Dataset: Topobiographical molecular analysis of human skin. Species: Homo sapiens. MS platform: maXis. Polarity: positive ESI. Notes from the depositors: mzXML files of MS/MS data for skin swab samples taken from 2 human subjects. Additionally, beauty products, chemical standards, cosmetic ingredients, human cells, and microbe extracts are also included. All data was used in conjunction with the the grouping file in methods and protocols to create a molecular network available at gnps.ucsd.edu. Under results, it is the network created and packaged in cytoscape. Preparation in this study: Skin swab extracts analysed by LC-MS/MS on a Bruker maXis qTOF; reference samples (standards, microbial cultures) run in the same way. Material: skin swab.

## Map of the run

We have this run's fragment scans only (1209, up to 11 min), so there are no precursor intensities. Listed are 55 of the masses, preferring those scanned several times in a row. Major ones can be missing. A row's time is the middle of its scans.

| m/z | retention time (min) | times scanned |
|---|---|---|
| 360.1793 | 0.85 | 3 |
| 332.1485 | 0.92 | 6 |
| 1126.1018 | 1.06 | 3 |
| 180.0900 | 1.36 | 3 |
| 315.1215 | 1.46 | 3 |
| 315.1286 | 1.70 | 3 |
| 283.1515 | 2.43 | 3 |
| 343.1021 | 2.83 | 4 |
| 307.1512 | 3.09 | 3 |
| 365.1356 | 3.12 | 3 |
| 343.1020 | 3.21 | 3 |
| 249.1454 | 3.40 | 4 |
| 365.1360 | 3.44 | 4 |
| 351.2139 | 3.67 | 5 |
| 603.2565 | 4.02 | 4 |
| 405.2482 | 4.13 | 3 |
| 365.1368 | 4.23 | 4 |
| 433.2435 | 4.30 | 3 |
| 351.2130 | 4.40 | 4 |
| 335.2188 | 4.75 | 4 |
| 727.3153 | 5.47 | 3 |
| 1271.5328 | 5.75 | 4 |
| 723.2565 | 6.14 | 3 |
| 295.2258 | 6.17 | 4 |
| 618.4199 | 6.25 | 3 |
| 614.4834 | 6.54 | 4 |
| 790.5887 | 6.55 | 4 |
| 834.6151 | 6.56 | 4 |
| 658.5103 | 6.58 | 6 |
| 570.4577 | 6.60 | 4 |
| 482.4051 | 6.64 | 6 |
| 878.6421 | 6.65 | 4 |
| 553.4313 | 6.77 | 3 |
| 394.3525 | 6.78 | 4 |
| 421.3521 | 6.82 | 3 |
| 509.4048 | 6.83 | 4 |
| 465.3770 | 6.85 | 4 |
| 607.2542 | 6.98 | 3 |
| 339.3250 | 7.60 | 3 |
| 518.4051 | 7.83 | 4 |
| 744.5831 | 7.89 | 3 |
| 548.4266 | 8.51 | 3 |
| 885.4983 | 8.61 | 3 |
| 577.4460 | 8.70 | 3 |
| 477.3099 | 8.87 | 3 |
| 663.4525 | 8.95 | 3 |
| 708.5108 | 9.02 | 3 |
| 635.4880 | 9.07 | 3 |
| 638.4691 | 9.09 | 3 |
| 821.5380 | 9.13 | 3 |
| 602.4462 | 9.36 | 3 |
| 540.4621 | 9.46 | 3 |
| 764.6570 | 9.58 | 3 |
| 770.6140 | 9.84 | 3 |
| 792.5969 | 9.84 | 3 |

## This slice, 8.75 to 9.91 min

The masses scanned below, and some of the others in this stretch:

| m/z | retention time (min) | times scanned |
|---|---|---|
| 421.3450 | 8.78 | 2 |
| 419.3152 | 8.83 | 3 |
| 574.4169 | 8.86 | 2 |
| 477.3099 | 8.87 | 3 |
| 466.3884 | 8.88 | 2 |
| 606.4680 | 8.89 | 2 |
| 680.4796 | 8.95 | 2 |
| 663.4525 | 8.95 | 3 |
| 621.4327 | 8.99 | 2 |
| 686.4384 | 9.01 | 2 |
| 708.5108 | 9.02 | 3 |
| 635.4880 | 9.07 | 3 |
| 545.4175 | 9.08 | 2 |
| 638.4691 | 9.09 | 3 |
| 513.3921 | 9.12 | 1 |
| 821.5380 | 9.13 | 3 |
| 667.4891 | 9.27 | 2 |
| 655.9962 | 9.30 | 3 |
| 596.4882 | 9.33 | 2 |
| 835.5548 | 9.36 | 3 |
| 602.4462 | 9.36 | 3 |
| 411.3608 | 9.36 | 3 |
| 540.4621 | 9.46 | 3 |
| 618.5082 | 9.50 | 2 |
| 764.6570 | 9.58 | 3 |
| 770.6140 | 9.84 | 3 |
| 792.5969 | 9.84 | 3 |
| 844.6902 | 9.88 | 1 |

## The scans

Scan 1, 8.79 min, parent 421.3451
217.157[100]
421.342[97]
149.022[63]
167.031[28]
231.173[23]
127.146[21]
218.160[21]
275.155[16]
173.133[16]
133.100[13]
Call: Tentative composition C30H45O+. A better scan would help confirm this.
Fragment ions: m/z 127.146 C9H19+ | m/z 133.100 C10H13+ | m/z 173.133 C13H17+ | m/z 217.157 C15H21O+ | m/z 231.173 C16H23O+ | m/z 421.342 C30H45O+ precursor

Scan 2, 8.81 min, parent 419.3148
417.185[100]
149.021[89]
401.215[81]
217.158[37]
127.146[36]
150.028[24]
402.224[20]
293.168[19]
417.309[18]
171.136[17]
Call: Tentative composition C26H43O4+. Much of the strong signal is not assigned to this ion.

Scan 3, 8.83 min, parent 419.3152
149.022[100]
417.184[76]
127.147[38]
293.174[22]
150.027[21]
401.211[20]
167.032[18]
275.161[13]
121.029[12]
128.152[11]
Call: C26H43O4+; most likely C26H42O4 as [M+H]+. No structure assigned.
Fragment ions: m/z 121.029 C7H5O2+ | m/z 127.147 C9H19+ | m/z 149.022 C8H5O3+ | m/z 167.032 C8H7O4+ | m/z 275.161 C17H23O3+ | m/z 293.174 C17H25O4+
Candidates for C26H42O4 [M+H]+, with the chance of each: bis(4,6-dimethylheptan-2-yl) benzene-1,2-dicarboxylate, CC(C)CC(C)CC(C)OC(=O)c1ccccc1C(=O)OC(C)CC(C)CC(C)C: 15% | Di(2,6-dimethyl-4-heptyl) phthalate, CC(C)CC(CC(C)C)OC(=O)c1ccccc1C(=O)OC(CC(C)C)CC(C)C: 7% | other: 78%

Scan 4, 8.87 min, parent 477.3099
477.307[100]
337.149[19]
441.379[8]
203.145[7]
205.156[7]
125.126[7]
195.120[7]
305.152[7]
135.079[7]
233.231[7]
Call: The ion is C26H47NaO4P+. A better scan would help confirm this.

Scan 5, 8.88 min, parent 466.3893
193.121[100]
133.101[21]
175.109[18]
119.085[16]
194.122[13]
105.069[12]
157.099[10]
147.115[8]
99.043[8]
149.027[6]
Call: Tentative composition C28H52NO4+. A better scan would help confirm this.
Fragment ions: m/z 99.043 C5H7O2+ | m/z 105.069 C8H9+ | m/z 119.085 C9H11+ | m/z 133.101 C10H13+ | m/z 147.115 C11H15+ | m/z 157.099 C12H13+ | m/z 175.109 C12H15O+ | m/z 193.121 C12H17O2+

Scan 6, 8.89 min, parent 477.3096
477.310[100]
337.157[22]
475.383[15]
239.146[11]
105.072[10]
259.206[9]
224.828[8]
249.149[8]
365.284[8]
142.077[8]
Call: The ion is C26H47NaO4P+. A better scan would help confirm this.

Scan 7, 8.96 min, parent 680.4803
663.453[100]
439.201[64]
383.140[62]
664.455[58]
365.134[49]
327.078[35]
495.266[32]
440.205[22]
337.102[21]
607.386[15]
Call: Likely Tris(2,4-di-tert-butylphenyl)phosphate, CC(C)(C)c1ccc(OP(=O)(Oc2ccc(C(C)(C)C)cc2C(C)(C)C)Oc2ccc(C(C)(C)C)cc2C(C)(C)C)c(C(C)(C)C)c1 (C42H63O4P, [M+NH4]+).
Fragment ions: m/z 383.140 C22H24O4P+ | m/z 439.201 C26H32O4P+ | m/z 495.266 C30H40O4P+ | m/z 607.386 C38H56O4P+ (loss of C4H11N) | m/z 663.453 C42H64O4P+ (loss of NH3)
Candidates for C42H63O4P [M+NH4]+, with the chance of each: Tris(2,4-di-tert-butylphenyl)phosphate, CC(C)(C)c1ccc(OP(=O)(Oc2ccc(C(C)(C)C)cc2C(C)(C)C)Oc2ccc(C(C)(C)C)cc2C(C)(C)C)c(C(C)(C)C)c1: 83% | other: 17%

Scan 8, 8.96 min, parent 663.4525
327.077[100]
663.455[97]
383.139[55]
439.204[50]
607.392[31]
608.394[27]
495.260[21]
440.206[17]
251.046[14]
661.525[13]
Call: Elutes with scan 7, and together they fit one molecule, C42H63O4P, as [M+NH4]+ there and [M+H]+ here. That would make the ion C42H64O4P+.
Fragment ions: m/z 383.139 C22H24O4P+ | m/z 439.204 C26H32O4P+ | m/z 495.260 C30H40O4P+ | m/z 607.392 C38H56O4P+ (loss of C4H8) | m/z 663.455 C42H64O4P+ precursor

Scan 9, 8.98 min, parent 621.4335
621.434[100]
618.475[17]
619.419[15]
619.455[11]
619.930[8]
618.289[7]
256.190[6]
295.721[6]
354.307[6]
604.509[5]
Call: The ion is C34H62NaO8+. Another ion of the same compound would help confirm this.

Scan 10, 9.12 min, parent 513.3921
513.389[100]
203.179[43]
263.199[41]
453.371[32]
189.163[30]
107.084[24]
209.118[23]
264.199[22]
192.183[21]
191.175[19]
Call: The ion is C33H53O4+.
Fragment ions: m/z 107.084 C8H11+ | m/z 189.163 C14H21+ | m/z 203.179 C15H23+ | m/z 209.118 C12H17O3+ | m/z 263.199 C17H27O2+ | m/z 453.371 C31H49O2+ (loss of C2H4O2) | m/z 513.389 C33H53O4+ precursor
Candidates for C33H52O4 [M+H]+, with the chance of each: COC(=O)C12CCC(C)C(C)C1C1=CCC3C4(C)CCC(OC(C)=O)C(C)(C)C4CCC3(C)C1(C)CC2: 15% | COC(=O)C12CCC(C)(C)CC1C1=CCC3C4(C)CCC(OC(C)=O)C(C)(C)C4CCC3(C)C1(C)CC2: 14% | COC(=O)C12CCC(C)(C)CC1C1=CCC3C4(C)CCC5(OCCO5)C(C)(C)C4CCC3(C)C1(C)CC2: 3% | other: 68%

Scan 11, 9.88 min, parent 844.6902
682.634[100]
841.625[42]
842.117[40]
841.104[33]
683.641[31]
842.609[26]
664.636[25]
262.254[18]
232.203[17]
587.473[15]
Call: Likely the lipid HexCer 42:1;O4 (C48H93NO10, [M+H]+).
Fragment ions: m/z 232.203 C16H26N+ | m/z 262.254 C18H32N+ | m/z 664.636 C46H82NO+ | m/z 682.634 C42H84NO5+

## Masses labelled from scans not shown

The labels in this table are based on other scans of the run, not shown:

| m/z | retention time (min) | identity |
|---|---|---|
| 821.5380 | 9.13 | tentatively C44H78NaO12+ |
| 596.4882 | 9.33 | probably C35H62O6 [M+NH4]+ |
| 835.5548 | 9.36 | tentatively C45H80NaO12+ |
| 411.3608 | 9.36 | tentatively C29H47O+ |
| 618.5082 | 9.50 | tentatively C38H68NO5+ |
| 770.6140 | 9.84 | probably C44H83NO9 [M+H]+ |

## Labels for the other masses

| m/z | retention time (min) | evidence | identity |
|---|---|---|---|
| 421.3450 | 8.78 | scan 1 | tentatively C30H45O+ |
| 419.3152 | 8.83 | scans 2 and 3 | probably C26H42O4 [M+H]+ |
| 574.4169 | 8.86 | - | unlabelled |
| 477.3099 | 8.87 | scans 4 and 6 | probably C26H47NaO4P+ |
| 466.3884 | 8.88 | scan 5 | tentatively C28H52NO4+ |
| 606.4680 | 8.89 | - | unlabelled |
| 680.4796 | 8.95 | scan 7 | likely Tris(2,4-di-tert-butylphenyl)phosphate, C42H63O4P [M+NH4]+, usually a lab contaminant |
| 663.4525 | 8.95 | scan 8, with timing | probably [M+H]+ of the molecule that gives 680.4796 (likely Tris(2,4-di-tert-butylphenyl)phosphate), usually a lab contaminant |
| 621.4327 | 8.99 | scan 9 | probably C34H62NaO8+ |
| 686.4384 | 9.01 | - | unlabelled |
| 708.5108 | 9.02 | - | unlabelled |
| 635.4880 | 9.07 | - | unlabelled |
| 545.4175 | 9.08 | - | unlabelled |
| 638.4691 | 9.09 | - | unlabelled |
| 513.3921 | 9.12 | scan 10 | C33H53O4+ |
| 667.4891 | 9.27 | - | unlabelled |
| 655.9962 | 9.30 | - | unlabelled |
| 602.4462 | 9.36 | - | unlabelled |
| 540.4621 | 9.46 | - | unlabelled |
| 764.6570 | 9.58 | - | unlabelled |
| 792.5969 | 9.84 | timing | probably [M+Na]+ of the molecule that gives 770.6140 (C44H83NO9) |
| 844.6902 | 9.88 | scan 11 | likely HexCer 42:1;O4, C48H93NO10 [M+H]+ |

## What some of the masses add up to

- At 8.95 min, 2 masses probably come from one molecule, likely Tris(2,4-di-tert-butylphenyl)phosphate (C42H63O4P), usually a lab contaminant: 680.4796 [M+NH4]+ and 663.4525 [M+H]+.
- At 9.84 min, 2 masses probably come from one molecule, C44H83NO9: 770.6140 [M+H]+ and 792.5969 [M+Na]+.